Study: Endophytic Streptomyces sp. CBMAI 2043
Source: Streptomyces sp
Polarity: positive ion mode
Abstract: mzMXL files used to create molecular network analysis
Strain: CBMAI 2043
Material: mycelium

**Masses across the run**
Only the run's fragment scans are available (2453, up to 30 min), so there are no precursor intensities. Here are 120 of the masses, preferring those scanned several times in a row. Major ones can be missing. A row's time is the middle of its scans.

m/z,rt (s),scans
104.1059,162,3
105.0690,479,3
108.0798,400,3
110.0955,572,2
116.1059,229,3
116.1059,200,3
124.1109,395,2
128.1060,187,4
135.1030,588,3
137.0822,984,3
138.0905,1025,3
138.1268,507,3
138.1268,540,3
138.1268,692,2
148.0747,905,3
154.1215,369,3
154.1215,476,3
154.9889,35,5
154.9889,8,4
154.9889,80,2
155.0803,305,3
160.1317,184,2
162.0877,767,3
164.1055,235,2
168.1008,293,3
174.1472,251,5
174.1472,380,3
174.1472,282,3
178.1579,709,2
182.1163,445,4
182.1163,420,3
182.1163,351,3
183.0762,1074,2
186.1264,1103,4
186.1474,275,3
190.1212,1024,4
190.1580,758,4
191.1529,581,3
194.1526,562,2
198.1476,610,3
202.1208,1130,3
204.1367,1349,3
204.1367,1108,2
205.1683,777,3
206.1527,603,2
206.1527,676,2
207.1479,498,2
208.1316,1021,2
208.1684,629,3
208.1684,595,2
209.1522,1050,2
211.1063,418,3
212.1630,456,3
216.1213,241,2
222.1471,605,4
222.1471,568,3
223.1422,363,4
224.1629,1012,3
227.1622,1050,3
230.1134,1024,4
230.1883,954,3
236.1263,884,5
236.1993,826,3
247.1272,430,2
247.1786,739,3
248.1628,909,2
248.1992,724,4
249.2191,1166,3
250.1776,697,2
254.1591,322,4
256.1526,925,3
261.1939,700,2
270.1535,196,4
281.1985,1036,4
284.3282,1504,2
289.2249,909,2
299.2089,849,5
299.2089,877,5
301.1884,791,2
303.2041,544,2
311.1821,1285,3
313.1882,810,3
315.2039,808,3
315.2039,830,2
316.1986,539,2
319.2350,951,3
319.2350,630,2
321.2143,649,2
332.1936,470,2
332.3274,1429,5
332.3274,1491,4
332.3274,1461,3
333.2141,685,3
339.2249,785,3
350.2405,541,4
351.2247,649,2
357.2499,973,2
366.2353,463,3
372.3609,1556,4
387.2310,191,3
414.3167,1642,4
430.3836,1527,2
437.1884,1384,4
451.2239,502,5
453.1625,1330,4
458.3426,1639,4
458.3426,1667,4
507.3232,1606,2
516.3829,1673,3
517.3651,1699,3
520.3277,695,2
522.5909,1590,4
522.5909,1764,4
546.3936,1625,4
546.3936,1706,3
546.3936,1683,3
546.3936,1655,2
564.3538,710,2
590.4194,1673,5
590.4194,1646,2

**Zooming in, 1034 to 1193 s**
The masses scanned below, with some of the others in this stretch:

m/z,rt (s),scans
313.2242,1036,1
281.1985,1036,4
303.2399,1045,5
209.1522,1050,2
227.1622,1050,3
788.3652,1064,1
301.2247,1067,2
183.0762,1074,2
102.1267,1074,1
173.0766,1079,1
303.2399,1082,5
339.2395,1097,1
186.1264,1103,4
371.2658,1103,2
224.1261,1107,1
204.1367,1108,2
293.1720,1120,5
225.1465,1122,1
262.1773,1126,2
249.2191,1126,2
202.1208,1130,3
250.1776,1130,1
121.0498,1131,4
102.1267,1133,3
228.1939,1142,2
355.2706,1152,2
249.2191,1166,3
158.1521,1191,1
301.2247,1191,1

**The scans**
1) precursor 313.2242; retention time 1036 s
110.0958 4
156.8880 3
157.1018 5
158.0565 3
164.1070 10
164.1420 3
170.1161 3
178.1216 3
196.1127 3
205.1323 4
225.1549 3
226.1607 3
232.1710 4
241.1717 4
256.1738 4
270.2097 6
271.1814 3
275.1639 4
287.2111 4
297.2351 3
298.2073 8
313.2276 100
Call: Small ions: 110.0958 C7H12N+.

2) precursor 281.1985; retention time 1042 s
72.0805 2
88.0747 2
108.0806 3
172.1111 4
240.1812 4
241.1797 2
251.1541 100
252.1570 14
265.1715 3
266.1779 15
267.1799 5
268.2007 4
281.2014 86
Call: Composition C19H25N2+; not identified further. Estimated probability 0.95.

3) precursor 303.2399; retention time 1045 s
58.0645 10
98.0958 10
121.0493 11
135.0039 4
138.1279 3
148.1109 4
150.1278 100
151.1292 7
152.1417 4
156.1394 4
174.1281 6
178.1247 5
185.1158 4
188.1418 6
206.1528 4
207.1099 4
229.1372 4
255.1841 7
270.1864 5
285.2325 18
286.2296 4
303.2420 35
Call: Mass differences fit H2O to 285.2325. C19H31N2O+; most likely C19H30N2O as [M+H]+. No structure assigned. A better scan would help confirm this. Estimated probability 0.73.

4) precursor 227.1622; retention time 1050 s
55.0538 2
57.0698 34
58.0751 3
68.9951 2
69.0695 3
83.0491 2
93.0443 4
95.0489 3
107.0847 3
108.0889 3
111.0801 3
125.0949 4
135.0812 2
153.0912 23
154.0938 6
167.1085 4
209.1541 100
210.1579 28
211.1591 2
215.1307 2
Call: Fragments: 209.1541 C13H21O2+, 153.0912 C9H13O2+, 57.0698 C4H9+. C13H23O3+; most likely C13H22O3 as [M+H]+. No structure assigned. Estimated probability 0.95.

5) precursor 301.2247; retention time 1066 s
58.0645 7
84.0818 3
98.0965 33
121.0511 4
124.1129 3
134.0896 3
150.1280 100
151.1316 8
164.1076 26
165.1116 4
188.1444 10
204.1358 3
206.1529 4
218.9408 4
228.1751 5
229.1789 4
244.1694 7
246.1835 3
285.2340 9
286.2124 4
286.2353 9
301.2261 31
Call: Assigned ions: 164.1076 C10H14NO+, 150.1280 C10H16N+, 98.0965 C6H12N+. Ion formula probably C19H29N2O+. Estimated probability 0.66.

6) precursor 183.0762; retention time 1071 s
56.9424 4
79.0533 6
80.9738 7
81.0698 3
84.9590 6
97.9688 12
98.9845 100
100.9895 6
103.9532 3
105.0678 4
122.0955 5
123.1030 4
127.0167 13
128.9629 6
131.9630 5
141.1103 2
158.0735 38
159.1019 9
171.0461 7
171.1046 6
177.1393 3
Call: [M+H]+ of C6H15O4P; best candidate, uncertain: Triethyl phosphate, CCOP(=O)(OCC)OCC. Estimated probability 0.62. Likely class: Organic phosphoric acids and derivatives.
Ranked candidates for C6H15O4P [M+H]+: 62% Triethyl phosphate, CCOP(=O)(OCC)OCC; 6% Diisopropylphosphate, CC(C)OP(=O)(O)OC(C)C; 6% ethyl 2-methylpropyl hydrogen phosphate, CCOP(=O)(O)OCC(C)C; 26% other

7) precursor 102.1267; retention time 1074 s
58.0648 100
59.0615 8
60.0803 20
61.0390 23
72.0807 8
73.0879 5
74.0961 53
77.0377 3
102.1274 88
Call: Mass differences fit C2H4 to 74.0961, C3H6 to 60.0803. Assigned product ions: 74.0961 C4H12N+, 60.0803 C3H10N+, 58.0648 C3H8N+. [M+H]+ of C6H15N; best candidate, uncertain: Triethylamine, CCN(CC)CC. Estimated probability 0.63.
Ranked candidates for C6H15N [M+H]+: 63% Triethylamine, CCN(CC)CC; 37% other

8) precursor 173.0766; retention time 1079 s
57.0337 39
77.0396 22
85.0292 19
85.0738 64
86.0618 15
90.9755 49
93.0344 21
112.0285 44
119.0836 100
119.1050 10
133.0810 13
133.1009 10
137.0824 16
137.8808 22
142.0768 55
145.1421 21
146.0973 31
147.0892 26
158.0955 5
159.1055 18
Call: No annotation.

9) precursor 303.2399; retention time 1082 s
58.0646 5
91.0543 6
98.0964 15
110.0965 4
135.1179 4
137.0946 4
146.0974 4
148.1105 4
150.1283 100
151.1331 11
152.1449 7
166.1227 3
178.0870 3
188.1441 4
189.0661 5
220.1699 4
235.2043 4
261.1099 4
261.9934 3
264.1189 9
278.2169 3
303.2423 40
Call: Ion formula probably C19H31N2O+. Estimated probability 0.59.

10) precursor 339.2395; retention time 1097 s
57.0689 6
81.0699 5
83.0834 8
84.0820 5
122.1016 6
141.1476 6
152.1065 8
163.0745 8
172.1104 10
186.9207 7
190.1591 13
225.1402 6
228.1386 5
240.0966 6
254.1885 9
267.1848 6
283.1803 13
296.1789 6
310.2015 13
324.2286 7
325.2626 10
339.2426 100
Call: Mass differences fit C4H8 to 283.1803. Small ions: 81.0699 C6H9+.

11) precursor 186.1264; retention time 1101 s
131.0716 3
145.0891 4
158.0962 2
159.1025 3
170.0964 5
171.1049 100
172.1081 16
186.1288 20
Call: Composition C13H16N+; not identified further. Estimated probability 0.99.

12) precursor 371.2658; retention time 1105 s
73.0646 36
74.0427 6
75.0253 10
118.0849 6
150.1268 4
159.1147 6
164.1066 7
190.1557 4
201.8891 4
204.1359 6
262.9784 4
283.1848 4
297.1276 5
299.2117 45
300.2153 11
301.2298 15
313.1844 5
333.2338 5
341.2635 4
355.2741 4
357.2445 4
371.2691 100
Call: Ion formula probably C23H35N2O2+. Estimated probability 0.60.

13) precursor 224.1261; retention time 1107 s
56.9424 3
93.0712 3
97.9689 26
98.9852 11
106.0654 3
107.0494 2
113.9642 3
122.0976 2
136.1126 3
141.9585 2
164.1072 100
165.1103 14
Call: Composition C12H18NO3+; not identified further. Estimated probability 0.91.

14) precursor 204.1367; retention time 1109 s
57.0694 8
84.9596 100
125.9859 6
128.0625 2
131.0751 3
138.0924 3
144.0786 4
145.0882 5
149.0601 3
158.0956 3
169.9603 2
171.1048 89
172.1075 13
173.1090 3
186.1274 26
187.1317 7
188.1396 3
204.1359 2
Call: Mass differences fit H2O to 186.1274. C13H18NO+; most likely C13H17NO as [M+H]+. No structure assigned. Estimated probability 0.96. Likely class: Indoles and derivatives.

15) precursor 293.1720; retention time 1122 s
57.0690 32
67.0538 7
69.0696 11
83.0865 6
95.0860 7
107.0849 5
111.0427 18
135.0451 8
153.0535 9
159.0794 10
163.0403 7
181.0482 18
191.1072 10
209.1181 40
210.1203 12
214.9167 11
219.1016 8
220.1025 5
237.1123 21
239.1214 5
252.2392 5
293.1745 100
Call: Mass differences fit C4H8 to 237.1123. Ion formula probably C17H25O4+. A better scan would help confirm this. Estimated probability 0.80.

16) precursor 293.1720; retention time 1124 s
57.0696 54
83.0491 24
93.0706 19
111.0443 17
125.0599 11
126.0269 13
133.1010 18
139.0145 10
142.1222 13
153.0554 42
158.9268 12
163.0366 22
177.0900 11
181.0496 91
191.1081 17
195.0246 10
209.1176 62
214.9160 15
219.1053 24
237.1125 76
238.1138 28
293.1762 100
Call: Mass differences fit C4H8 to 237.1125. Ion formula probably C17H25O4+. A better scan would help confirm this. Estimated probability 0.80.

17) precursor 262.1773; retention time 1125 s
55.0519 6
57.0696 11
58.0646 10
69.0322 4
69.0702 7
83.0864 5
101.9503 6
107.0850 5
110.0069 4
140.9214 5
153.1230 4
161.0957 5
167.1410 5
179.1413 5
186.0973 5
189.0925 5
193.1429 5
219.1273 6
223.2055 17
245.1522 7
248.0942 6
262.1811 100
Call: Mass differences fit NH3 to 245.1522. Ion formula probably C16H24NO2+.

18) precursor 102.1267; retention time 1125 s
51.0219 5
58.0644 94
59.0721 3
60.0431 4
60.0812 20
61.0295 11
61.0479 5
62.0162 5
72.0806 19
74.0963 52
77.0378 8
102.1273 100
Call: Mass differences fit C2H4 to 74.0963, C3H6 to 60.0812. [M+H]+ of C6H15N; best candidate, uncertain: Triethylamine, CCN(CC)CC. Estimated probability 0.63. Likely class: Organonitrogen compounds.
Ranked candidates for C6H15N [M+H]+: 63% Triethylamine, CCN(CC)CC; 37% other

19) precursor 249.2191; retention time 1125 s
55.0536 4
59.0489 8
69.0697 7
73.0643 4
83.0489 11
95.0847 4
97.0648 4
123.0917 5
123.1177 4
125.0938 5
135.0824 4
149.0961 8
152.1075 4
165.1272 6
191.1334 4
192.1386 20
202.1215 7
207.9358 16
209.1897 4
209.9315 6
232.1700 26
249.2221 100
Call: Ion formula probably C17H29O+. A better scan would help confirm this.

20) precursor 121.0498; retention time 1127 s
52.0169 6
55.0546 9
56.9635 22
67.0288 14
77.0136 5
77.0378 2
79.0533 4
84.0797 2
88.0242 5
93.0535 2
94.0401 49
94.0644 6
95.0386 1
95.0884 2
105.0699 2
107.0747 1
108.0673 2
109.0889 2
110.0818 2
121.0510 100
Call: Mass differences fit HCN to 94.0401. Ion formula probably C5H5N4+. This spectrum alone may not be enough to confirm it. Estimated probability 0.83.
Ranked candidates for C5H4N4 [M+H]+: 51% Purine, c1ncc2nc[nH]c2n1; 49% other

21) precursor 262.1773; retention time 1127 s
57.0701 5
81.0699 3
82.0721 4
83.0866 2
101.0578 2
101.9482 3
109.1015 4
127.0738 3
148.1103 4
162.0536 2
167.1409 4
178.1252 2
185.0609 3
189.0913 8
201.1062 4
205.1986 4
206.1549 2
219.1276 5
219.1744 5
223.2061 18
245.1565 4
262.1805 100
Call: Mass differences fit HNCO to 219.1744. Ion formula probably C16H24NO2+.

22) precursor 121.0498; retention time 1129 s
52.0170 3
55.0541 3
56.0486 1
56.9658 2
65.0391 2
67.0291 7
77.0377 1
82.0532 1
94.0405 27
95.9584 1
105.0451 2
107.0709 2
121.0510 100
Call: Mass differences fit HCN to 94.0405. Fragments: 94.0405 C4H4N3+, 67.0291 C3H3N2+. [M+H]+ of C5H4N4; best candidate, uncertain: Purine, c1ncc2nc[nH]c2n1. Estimated probability 0.68.
Ranked candidates for C5H4N4 [M+H]+: 68% Purine, c1ncc2nc[nH]c2n1; 3% 2,4,7,8-tetrazabicyclo[4.2.1]nona-1(8),2,4,6(9)-tetraene, C1=NC=Nc2cc1[nH]n2; 29% other

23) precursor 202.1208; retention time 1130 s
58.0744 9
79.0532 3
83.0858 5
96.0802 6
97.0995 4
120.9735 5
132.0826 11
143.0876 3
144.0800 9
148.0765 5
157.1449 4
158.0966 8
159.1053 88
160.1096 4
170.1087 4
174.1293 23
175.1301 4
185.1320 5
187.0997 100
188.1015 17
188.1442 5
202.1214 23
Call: C13H16NO+; most likely C13H15NO as [M+H]+. No structure assigned. Estimated probability 0.75.

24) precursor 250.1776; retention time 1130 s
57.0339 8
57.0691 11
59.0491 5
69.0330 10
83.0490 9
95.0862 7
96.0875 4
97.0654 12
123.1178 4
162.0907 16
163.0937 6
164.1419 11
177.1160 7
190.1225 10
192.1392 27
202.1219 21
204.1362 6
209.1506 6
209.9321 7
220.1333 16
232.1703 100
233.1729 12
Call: C15H24NO2+; most likely C15H23NO2 as [M+H]+. No structure assigned. Estimated probability 0.92.

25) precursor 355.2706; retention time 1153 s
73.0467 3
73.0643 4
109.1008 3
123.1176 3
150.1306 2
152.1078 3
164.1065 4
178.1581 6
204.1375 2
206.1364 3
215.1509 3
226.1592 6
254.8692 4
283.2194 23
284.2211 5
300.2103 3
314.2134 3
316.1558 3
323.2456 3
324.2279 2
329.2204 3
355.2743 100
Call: Small ions: 152.1078 C9H14NO+, 123.1176 C9H15+, 109.1008 C8H13+.

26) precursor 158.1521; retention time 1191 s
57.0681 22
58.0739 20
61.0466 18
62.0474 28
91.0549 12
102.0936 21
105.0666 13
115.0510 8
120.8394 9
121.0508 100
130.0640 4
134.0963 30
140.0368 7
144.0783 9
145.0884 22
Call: Unassigned.

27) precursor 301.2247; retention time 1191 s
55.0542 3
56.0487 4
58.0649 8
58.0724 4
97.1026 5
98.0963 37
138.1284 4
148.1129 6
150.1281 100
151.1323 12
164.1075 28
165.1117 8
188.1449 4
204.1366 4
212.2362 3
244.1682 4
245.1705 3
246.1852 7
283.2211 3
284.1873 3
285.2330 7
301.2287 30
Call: Ion formula probably C19H29N2O+. Estimated probability 0.66.

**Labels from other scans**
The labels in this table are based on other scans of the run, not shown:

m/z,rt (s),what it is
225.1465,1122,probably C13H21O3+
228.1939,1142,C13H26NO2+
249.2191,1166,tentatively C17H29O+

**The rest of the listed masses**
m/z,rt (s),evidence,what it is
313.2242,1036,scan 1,no label
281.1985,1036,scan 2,C19H25N2+
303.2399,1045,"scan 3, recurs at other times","probably C19H30N2O [M+H]+ (perhaps background, or a peak's tail)"
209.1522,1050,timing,probably [M+H-H2O]+ of the molecule that gives 227.1622 (C13H22O3)
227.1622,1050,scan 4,probably C13H22O3 [M+H]+
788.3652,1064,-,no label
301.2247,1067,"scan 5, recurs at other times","tentatively C19H29N2O+ (perhaps background, or a peak's tail)"
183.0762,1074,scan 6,"tentatively Triethyl phosphate, C6H15O4P [M+H]+, usually a lab contaminant"
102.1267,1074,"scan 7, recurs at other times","tentatively Triethylamine, C6H15N [M+H]+, usually a lab contaminant (perhaps background, or a peak's tail)"
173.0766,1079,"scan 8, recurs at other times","no label (perhaps background, or a peak's tail)"
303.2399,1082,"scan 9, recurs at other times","tentatively C19H31N2O+ (perhaps background, or a peak's tail)"
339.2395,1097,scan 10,no label
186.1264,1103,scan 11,C13H16N+
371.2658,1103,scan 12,tentatively C23H35N2O2+
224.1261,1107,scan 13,C12H18NO3+
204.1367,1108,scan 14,probably C13H17NO [M+H]+
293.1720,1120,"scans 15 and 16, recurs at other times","tentatively C17H25O4+ (perhaps background, or a peak's tail)"
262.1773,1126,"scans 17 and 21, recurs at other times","tentatively C16H24NO2+ (perhaps background, or a peak's tail)"
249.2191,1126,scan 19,tentatively C17H29O+
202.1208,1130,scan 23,probably C13H15NO [M+H]+
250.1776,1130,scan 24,probably C15H23NO2 [M+H]+
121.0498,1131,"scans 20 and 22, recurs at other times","tentatively Purine, C5H4N4 [M+H]+ (perhaps background, or a peak's tail)"
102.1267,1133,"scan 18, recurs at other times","tentatively Triethylamine, C6H15N [M+H]+, usually a lab contaminant (perhaps background, or a peak's tail)"
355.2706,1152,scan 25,no label
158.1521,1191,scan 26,no label
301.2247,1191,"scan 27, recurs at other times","tentatively C19H29N2O+ (perhaps background, or a peak's tail)"

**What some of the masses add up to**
- At 1050 s, 2 masses probably come from one molecule, C13H22O3: 227.1622 [M+H]+ and 209.1522 [M+H-H2O]+.